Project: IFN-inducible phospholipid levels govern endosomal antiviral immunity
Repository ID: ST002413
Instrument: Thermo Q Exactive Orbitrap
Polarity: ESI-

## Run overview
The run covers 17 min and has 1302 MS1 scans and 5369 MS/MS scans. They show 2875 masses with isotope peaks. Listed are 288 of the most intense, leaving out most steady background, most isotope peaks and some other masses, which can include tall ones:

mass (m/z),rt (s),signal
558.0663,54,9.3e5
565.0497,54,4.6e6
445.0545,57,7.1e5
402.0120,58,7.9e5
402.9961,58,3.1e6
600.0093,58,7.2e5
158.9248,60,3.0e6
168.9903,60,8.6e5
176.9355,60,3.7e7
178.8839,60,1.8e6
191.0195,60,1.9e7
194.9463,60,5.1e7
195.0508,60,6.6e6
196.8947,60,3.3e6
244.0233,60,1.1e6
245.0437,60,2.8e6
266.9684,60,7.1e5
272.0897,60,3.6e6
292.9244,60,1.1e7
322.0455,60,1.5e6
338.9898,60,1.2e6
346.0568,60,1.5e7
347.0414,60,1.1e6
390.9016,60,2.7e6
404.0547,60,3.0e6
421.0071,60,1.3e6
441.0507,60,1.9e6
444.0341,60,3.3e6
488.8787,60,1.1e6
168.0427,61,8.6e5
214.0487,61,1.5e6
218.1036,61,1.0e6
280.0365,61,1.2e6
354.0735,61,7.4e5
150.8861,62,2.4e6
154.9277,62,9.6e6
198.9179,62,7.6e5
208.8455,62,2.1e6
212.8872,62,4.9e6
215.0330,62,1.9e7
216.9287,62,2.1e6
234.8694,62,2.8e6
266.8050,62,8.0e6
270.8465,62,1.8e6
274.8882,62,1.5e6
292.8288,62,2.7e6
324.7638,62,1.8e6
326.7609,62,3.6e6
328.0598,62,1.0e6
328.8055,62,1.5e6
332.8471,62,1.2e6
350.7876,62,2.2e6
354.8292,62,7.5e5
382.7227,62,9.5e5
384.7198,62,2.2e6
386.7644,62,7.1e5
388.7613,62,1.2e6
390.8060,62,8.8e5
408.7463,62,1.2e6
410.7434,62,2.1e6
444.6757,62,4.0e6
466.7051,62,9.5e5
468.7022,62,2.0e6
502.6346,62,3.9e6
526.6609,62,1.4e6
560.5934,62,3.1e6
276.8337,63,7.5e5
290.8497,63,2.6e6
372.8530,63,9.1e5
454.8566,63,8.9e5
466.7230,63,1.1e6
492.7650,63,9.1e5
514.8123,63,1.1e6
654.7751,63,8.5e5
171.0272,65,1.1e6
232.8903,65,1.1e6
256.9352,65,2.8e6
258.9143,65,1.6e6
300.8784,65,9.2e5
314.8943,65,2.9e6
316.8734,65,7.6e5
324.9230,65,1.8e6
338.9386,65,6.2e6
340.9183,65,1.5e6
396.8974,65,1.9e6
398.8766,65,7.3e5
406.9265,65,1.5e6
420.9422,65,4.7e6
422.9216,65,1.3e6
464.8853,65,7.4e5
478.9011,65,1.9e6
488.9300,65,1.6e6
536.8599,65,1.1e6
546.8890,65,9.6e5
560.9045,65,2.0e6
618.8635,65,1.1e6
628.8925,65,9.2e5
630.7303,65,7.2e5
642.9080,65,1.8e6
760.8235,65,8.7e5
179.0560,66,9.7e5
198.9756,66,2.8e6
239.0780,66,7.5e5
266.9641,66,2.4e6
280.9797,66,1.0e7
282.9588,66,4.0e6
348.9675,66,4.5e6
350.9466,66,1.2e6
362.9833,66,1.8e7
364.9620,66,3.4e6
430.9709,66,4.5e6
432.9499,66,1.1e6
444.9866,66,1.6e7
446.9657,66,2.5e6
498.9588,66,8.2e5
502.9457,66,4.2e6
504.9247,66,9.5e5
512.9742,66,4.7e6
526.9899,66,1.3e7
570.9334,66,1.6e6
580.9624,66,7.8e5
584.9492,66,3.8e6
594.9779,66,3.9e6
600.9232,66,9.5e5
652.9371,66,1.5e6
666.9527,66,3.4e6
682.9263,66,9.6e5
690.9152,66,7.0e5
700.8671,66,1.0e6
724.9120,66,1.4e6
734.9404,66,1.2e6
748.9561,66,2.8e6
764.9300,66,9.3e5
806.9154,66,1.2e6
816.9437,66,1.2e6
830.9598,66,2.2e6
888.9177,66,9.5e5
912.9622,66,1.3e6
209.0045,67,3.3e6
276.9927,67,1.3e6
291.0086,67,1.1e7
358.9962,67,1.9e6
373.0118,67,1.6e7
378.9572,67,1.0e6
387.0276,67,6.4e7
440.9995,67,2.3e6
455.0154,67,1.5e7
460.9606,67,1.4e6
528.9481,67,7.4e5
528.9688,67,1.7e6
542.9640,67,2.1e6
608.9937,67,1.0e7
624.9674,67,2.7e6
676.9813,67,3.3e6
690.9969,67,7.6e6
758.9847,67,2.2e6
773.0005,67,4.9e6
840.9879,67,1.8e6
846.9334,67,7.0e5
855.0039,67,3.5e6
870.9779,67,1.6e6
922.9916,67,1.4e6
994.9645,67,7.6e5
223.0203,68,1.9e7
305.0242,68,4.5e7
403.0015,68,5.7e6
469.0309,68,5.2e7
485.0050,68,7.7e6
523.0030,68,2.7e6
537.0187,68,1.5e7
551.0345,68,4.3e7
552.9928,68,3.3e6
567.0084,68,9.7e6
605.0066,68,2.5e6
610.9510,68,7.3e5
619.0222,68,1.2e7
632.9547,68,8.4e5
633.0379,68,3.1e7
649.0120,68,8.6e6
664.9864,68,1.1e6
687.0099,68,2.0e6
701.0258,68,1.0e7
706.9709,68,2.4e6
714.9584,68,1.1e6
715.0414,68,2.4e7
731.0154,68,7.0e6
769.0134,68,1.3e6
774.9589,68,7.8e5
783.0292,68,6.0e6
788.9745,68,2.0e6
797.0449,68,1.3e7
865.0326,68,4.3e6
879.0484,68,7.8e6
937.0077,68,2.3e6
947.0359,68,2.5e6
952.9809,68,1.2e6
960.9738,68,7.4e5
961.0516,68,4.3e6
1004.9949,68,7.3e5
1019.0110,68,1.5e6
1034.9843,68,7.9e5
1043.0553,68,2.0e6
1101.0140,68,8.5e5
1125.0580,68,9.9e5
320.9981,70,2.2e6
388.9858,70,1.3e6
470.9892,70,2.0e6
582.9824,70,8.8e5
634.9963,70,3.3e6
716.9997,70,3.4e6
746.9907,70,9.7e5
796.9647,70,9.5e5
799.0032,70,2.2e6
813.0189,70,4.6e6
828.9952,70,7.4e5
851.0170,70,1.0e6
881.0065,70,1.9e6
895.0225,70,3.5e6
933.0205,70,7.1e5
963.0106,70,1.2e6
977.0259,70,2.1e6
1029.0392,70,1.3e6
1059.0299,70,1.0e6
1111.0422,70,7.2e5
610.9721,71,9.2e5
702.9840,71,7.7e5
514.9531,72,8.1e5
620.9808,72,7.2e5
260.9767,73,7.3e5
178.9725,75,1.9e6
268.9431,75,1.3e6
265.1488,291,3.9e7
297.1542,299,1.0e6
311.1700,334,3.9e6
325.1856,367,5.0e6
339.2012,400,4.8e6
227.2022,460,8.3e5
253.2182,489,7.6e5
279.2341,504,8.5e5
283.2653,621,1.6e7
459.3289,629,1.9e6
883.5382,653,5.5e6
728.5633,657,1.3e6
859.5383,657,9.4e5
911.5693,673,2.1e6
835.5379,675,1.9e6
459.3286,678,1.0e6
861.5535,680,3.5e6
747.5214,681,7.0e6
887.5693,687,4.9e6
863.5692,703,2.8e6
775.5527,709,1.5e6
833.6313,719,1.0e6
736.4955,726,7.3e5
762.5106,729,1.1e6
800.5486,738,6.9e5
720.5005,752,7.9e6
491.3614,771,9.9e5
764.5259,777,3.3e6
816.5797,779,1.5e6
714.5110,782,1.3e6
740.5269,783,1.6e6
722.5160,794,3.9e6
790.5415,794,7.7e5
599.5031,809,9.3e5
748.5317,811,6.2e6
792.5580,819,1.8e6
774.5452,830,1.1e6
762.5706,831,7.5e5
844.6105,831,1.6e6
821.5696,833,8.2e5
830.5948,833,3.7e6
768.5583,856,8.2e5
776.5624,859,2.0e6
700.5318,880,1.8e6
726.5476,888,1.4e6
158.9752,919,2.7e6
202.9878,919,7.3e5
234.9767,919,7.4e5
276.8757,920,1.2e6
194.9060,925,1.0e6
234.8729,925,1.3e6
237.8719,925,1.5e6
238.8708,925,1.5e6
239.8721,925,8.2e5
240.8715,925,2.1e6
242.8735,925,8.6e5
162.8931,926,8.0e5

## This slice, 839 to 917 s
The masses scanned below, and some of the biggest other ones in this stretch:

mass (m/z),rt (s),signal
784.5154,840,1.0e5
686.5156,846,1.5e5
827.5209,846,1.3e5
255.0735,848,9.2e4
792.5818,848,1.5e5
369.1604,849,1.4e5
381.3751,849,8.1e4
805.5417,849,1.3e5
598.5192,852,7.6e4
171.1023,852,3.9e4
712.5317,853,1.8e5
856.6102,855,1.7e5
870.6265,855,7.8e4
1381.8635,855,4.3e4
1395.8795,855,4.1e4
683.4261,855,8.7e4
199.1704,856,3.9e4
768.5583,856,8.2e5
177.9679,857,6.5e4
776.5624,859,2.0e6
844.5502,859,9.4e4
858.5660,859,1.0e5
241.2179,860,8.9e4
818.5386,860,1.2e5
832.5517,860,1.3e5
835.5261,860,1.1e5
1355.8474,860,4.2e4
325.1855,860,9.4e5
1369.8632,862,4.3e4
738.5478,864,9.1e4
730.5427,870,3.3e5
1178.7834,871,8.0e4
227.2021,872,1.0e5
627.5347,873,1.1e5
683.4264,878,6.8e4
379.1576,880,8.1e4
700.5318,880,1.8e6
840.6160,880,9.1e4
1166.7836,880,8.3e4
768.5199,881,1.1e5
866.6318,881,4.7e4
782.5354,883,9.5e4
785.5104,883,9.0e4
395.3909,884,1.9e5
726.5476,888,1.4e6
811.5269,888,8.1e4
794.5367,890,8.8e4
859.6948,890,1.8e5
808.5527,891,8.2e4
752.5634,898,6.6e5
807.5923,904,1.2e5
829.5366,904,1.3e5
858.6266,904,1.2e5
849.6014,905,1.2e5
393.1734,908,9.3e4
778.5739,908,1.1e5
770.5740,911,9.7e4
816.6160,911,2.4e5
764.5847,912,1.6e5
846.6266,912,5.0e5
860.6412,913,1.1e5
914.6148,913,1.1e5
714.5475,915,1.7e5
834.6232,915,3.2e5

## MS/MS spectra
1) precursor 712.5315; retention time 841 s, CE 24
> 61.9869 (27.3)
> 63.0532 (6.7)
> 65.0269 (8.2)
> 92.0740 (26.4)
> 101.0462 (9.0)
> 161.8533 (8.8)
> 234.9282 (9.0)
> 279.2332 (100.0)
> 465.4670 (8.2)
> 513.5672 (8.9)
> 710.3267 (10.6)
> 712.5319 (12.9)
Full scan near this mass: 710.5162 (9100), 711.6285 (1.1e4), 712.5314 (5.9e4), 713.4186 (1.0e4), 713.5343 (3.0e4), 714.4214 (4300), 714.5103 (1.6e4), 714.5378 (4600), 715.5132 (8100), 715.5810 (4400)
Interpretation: Ion formula probably C40H75NO7P-.
Peaks:
  m/z 712.5319 C40H75NO7P- precursor
  m/z 279.2332 C18H31O2-

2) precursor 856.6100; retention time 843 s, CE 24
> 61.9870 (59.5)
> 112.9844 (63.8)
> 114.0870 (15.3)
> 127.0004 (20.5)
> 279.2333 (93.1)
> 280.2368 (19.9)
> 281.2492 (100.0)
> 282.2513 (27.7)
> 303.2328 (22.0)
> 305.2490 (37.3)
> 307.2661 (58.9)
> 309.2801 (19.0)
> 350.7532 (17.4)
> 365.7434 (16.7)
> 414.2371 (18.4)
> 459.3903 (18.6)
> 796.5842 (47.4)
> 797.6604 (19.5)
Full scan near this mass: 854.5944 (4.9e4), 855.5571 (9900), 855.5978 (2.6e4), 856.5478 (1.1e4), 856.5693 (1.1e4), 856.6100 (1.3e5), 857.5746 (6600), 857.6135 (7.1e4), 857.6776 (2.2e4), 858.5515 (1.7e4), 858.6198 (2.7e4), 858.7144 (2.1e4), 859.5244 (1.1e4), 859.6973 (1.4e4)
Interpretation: phosphatidylcholine; PC 18:1_20:2; C46H86NO8P; [M+HCOO]-. Double-bond positions are not determined.
Peaks:
  m/z 309.2801 C20H37O2-
  m/z 305.2490 C20H33O2-
  m/z 303.2328 C20H31O2-
  m/z 281.2492 C18H33O2-
  m/z 279.2333 C18H31O2-

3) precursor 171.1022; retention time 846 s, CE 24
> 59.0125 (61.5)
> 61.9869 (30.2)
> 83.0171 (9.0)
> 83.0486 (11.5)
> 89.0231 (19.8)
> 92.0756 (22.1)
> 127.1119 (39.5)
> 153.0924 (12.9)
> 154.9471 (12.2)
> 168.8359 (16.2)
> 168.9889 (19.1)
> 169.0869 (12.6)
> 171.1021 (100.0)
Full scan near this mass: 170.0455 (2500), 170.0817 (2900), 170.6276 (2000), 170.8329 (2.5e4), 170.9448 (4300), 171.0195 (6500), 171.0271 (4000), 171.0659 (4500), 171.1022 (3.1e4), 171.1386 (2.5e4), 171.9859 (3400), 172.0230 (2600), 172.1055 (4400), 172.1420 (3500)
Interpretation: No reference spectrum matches. Formula: undetermined. Precursor loses CO2 to 127.1119. The spectrum may be mixed.

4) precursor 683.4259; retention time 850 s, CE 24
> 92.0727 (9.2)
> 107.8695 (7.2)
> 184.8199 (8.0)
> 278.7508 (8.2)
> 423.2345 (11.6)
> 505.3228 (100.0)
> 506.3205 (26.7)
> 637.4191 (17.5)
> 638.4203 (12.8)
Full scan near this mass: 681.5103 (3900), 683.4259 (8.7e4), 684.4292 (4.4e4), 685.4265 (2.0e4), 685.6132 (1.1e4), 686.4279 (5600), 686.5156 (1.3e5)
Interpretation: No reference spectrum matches. Formula: undetermined. Precursor loses CH2O2 to 637.4191.

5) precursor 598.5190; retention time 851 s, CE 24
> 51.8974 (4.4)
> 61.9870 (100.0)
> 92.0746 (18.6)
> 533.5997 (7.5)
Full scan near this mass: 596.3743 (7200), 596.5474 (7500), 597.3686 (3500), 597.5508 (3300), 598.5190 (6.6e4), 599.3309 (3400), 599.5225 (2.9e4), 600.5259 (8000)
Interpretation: Reads as inorganic or metal-containing ion.

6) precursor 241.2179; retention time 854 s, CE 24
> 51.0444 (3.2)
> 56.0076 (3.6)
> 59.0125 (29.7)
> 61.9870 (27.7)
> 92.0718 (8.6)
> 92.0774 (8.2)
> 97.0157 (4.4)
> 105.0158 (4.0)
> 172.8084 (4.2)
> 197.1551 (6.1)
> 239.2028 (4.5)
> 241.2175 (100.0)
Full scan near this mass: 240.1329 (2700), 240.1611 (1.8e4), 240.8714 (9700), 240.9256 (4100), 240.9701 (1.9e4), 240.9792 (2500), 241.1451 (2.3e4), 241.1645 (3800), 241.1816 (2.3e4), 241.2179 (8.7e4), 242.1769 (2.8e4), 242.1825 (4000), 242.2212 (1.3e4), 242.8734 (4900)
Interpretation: Ion formula probably C15H29O2-. May be an in-source fragment. The spectrum may be mixed.

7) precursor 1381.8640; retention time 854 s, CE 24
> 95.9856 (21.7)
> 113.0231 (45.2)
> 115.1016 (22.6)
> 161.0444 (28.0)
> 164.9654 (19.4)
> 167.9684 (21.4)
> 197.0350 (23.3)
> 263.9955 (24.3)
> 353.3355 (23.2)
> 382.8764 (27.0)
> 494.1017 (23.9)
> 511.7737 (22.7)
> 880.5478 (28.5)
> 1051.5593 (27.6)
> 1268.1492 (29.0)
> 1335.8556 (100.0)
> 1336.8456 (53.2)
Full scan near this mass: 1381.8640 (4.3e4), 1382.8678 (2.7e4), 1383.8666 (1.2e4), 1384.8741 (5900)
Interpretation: Ion formula probably C69H125N2O25-. Another ion of the same compound would help confirm this.

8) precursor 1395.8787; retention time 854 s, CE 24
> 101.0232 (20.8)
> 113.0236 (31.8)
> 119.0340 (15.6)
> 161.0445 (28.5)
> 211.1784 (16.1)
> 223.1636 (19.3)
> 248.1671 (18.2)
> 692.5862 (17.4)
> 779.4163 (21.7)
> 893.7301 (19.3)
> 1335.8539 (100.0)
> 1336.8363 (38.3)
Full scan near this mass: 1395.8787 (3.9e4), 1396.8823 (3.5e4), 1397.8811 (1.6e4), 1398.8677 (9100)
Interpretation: Ion formula probably C70H127N2O25-.
Peaks:
  m/z 1336.8363 C68H122NO24-
  m/z 1335.8539 C68H123N2O23-
  m/z 893.7301 C50H101O12-
  m/z 248.1671 C15H22NO2-

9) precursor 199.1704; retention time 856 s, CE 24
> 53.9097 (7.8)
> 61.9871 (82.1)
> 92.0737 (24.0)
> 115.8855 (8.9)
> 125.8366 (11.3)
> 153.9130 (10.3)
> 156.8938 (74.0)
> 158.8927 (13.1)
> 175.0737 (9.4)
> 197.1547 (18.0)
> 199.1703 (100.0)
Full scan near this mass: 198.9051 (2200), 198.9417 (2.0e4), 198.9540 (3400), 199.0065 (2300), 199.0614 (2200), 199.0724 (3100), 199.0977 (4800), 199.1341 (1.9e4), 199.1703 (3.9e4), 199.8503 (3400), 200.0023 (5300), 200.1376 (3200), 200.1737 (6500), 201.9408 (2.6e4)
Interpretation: Reads as inorganic or metal-containing ion. The spectrum may be mixed.

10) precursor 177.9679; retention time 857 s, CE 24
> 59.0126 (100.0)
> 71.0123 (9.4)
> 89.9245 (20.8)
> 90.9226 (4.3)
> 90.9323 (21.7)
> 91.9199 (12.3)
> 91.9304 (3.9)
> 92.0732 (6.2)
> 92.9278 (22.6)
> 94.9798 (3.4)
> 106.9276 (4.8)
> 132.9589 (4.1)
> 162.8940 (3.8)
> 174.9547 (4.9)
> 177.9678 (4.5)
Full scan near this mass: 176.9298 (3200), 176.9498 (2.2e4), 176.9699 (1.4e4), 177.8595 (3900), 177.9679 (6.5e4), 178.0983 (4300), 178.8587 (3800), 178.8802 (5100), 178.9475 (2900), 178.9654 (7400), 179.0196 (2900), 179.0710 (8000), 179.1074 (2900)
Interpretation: Reads as inorganic or metal-containing ion.

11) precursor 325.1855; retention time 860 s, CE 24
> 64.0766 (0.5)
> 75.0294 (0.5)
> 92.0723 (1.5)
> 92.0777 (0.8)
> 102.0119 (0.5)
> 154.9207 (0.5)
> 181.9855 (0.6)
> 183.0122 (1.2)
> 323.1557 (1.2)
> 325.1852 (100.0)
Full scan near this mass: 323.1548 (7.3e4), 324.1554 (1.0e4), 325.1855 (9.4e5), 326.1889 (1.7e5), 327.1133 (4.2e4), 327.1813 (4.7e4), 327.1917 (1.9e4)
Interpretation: Likely formula C18H30O3S ([M-H]-, ion C18H29O3S-).

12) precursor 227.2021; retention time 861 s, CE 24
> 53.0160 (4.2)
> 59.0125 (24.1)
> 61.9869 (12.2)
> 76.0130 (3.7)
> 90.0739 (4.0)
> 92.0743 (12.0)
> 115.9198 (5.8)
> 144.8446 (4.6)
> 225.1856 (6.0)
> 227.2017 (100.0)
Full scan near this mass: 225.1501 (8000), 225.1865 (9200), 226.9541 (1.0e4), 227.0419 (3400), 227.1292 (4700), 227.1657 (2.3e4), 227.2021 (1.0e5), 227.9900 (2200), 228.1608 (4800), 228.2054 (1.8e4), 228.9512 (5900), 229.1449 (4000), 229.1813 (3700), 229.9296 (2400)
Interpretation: Ion formula probably C14H27O2-. May be an in-source fragment.

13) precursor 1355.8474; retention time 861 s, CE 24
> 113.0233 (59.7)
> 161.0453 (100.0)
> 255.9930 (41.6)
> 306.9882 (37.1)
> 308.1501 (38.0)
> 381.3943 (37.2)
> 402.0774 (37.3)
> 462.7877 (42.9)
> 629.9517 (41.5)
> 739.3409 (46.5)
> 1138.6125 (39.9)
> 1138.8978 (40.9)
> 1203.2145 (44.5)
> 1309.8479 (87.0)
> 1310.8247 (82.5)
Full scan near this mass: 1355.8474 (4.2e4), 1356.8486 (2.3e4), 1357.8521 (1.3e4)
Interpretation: Ion formula probably C67H123N2O25-. Another ion of the same compound would help confirm this.

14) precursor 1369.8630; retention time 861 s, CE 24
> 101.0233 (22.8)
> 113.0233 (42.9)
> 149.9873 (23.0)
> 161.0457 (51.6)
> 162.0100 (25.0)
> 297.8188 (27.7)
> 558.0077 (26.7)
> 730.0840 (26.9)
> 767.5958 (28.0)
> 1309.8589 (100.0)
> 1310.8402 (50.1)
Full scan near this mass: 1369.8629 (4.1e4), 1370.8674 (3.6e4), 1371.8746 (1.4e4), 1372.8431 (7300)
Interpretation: Ion formula probably C68H125N2O25-.

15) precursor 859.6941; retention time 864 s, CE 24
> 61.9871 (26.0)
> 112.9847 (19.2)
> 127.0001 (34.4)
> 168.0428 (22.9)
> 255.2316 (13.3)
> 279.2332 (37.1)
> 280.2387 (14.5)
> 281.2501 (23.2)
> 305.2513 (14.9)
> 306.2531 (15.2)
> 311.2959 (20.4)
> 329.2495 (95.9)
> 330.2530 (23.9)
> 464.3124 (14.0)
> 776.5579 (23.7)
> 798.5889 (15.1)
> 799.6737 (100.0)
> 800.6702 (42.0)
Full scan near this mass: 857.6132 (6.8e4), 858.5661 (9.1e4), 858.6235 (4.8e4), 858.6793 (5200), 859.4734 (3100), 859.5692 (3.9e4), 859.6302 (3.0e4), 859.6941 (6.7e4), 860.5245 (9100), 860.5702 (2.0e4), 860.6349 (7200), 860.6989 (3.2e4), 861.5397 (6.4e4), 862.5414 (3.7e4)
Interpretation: Ion formula probably C48H96N2O8P-. The spectrum may be mixed.
Peaks:
  m/z 799.6737 C46H92N2O6P-
  m/z 329.2495 C22H33O2-
  m/z 311.2959 C20H39O2-
  m/z 281.2501 C18H33O2-
  m/z 279.2332 C18H31O2-
  m/z 168.0428 C4H11NO4P-

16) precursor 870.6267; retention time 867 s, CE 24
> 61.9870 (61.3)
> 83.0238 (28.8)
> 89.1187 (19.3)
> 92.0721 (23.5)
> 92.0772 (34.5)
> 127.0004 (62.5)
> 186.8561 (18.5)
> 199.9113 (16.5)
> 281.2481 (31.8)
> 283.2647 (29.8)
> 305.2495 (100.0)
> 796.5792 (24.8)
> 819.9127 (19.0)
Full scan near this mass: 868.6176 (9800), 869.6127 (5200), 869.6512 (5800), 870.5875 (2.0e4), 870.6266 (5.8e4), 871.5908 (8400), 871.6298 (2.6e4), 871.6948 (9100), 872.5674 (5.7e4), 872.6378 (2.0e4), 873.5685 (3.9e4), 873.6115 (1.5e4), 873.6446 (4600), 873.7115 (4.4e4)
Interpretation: The ion is C48H89NO10P-.

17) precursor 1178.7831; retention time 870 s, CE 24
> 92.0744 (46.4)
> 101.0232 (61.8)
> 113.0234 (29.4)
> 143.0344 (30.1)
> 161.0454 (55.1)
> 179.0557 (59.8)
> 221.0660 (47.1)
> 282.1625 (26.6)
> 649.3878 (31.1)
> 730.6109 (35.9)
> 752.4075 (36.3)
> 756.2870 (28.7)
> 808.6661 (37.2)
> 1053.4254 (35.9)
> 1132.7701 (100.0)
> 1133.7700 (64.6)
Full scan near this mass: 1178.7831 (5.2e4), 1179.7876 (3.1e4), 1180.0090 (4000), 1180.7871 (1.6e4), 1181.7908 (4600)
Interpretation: The ion is C61H112NO20-. This scan alone may not settle the call.

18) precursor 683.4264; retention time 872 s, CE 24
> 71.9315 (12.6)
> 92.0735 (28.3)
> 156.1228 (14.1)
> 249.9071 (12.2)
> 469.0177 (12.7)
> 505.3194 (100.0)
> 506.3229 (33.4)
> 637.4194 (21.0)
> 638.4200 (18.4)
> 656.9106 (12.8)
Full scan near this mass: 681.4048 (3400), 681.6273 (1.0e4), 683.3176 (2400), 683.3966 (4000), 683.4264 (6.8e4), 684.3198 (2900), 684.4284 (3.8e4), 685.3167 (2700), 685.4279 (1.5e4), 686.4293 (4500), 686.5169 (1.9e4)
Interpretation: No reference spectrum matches. Formula candidates: C34H59N4O10-, score 0.35. Precursor loses CH2O2 to 637.4194.

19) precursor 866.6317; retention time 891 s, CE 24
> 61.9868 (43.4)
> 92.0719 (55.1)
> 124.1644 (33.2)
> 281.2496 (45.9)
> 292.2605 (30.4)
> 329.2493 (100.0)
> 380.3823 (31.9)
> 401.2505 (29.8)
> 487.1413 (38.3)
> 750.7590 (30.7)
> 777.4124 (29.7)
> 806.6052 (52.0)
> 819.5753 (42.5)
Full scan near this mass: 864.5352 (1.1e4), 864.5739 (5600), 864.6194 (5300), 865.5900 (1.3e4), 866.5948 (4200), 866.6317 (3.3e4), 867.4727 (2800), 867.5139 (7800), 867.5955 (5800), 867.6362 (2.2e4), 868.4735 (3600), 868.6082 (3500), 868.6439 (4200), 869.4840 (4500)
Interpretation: Ion formula probably C49H89NO9P-.

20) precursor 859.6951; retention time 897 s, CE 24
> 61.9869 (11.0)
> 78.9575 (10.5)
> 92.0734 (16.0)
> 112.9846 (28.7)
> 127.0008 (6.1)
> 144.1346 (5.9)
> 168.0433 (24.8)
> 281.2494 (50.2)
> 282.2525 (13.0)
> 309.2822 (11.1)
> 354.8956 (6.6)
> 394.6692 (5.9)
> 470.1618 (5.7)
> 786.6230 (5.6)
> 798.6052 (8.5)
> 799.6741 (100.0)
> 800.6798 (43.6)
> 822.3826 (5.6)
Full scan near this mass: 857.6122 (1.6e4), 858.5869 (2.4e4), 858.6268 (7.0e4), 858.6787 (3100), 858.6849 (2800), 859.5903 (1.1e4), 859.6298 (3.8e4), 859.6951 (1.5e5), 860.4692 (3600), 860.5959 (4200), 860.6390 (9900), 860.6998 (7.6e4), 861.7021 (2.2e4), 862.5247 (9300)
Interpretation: Level 3: SM 42:1;O2 | C47H95N2O6P | [M+HCOO]-.
Peaks:
  m/z 281.2494 C18H33O2-
  m/z 168.0433 C4H11NO4P-

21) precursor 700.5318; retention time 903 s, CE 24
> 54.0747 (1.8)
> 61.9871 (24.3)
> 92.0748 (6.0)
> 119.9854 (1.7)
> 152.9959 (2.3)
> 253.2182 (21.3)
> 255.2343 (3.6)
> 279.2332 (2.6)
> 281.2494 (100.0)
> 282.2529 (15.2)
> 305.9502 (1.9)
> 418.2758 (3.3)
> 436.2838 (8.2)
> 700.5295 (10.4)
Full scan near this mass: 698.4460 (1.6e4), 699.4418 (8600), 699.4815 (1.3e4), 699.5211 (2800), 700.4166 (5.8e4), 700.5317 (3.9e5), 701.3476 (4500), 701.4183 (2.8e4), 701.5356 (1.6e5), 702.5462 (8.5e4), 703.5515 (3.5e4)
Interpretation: The ion is C39H75NO7P-.
Peaks:
  m/z 700.5295 C39H75NO7P- precursor
  m/z 436.2838 C21H43NO6P-
  m/z 281.2494 C18H33O2-
  m/z 253.2182 C16H29O2-

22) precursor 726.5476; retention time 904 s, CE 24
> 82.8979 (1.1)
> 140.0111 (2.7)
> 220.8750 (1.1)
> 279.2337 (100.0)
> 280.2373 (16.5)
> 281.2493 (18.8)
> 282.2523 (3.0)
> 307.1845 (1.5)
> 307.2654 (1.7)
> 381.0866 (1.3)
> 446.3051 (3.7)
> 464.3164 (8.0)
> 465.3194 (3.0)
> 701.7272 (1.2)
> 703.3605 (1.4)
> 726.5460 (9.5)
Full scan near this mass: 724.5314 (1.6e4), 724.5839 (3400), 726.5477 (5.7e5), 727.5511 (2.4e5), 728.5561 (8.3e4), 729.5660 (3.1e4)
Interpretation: Likely formula C41H78NO7P ([M-H]-, ion C41H77NO7P-).
Peaks:
  m/z 726.5460 C41H77NO7P- precursor
  m/z 464.3164 C23H47NO6P-
  m/z 281.2493 C18H33O2-
  m/z 279.2337 C18H31O2-

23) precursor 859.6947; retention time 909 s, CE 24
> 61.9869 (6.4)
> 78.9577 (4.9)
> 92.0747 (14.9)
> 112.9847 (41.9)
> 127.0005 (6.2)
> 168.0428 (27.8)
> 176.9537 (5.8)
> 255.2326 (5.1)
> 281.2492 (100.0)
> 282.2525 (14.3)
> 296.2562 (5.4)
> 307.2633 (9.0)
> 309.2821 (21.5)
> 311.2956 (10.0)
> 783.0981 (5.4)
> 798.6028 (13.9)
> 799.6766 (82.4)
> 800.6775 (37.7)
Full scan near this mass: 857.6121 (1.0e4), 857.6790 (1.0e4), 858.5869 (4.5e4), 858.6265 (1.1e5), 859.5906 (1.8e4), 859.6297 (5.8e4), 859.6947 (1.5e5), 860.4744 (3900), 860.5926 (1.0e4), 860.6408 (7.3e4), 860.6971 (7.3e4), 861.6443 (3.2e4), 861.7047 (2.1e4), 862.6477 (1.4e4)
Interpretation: Likely the lipid SM 42:1;O2 (C47H95N2O6P, [M+HCOO]-).

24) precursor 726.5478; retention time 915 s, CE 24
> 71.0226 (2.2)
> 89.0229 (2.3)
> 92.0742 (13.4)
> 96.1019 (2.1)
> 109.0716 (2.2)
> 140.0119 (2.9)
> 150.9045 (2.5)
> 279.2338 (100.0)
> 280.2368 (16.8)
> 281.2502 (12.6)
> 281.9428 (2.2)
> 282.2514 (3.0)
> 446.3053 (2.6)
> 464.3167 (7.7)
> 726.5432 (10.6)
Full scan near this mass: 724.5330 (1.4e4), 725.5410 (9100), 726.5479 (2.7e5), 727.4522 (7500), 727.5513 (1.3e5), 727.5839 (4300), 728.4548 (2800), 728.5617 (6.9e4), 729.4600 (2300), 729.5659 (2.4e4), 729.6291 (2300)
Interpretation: Likely formula C41H78NO7P ([M-H]-, ion C41H77NO7P-). Class: Glycerophospholipids.
Peaks:
  m/z 726.5432 C41H77NO7P- precursor
  m/z 464.3167 C23H47NO6P-
  m/z 281.2502 C18H33O2-
  m/z 279.2338 C18H31O2-

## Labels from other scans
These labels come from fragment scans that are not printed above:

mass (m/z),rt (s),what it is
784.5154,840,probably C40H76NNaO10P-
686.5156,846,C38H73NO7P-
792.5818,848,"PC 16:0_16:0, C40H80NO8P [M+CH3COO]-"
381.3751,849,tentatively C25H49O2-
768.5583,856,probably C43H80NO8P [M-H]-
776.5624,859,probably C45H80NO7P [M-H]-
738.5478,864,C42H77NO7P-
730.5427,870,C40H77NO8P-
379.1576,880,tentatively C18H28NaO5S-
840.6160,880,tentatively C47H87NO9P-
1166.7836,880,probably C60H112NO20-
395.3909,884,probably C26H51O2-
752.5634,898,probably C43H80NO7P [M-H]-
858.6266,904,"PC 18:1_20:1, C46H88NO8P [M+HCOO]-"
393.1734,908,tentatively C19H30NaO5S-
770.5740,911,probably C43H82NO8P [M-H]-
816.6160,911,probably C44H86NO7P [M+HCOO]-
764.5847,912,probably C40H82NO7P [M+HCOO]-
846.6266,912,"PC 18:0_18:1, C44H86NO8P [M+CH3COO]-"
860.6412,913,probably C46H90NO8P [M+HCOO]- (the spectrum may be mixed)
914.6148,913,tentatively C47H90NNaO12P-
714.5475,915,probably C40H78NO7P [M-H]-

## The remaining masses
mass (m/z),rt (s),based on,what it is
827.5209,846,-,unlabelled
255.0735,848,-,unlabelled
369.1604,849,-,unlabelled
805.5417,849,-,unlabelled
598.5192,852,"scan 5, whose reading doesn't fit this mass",unlabelled
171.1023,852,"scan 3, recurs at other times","unlabelled (perhaps background, or a peak's tail)"
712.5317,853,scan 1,tentatively C40H75NO7P-
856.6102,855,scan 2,"PC 18:1_20:2, C46H86NO8P [M+HCOO]-"
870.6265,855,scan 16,probably C48H89NO10P-
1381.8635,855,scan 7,tentatively C69H125N2O25-
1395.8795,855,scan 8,tentatively C70H127N2O25-
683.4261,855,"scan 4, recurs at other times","unlabelled (perhaps background, or a peak's tail)"
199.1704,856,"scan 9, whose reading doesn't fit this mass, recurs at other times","unlabelled (perhaps background, or a peak's tail)"
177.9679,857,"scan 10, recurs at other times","probably an inorganic or metal-containing ion (perhaps background, or a peak's tail)"
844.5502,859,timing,probably [M-H+HCOONa]- of the molecule that gives 776.5624 (C45H80NO7P)
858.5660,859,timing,probably [M-H+CH3COONa]- of the molecule that gives 776.5624 (C45H80NO7P)
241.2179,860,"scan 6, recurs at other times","tentatively C15H29O2- (the spectrum may be mixed) (perhaps background, or a peak's tail)"
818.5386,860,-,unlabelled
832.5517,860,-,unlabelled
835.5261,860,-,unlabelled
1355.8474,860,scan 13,tentatively C67H123N2O25-
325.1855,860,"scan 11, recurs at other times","probably C18H30O3S [M-H]- (perhaps background, or a peak's tail)"
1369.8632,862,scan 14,tentatively C68H125N2O25-
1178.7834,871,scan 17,probably C61H112NO20-
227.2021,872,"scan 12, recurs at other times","tentatively C14H27O2- (perhaps background, or a peak's tail)"
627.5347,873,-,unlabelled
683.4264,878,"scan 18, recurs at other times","unlabelled (perhaps background, or a peak's tail)"
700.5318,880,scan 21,"C39H75NO7P-, which with 768.5199 and 782.5354 fits [M-H]- of C39H76NO7P"
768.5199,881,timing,probably [M-H+HCOONa]- of the molecule that gives 700.5318 (C39H76NO7P)
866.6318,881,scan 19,tentatively C49H89NO9P-
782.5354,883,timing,probably [M-H+CH3COONa]- of the molecule that gives 700.5318 (C39H76NO7P)
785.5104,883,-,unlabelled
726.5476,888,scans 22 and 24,probably C41H78NO7P [M-H]-
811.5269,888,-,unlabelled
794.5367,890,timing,probably [M-H+HCOONa]- of the molecule that gives 726.5476 (C41H78NO7P)
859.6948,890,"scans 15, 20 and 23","SM 42:1;O2, C47H95N2O6P [M+HCOO]-"
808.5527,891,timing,probably [M-H+CH3COONa]- of the molecule that gives 726.5476 (C41H78NO7P)
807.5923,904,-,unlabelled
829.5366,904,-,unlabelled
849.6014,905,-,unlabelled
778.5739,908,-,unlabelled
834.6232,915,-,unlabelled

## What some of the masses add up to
- At 859 s, 3 masses probably come from one molecule, C45H80NO7P: 776.5624 [M-H]-, 844.5502 [M-H+HCOONa]- and 858.5660 [M-H+CH3COONa]-.
- At 880 s, 3 masses probably come from one molecule, C39H76NO7P: 700.5318 [M-H]-, 768.5199 [M-H+HCOONa]- and 782.5354 [M-H+CH3COONa]-.
- At 888 s, 3 masses probably come from one molecule, C41H78NO7P: 726.5476 [M-H]-, 794.5367 [M-H+HCOONa]- and 808.5527 [M-H+CH3COONa]-.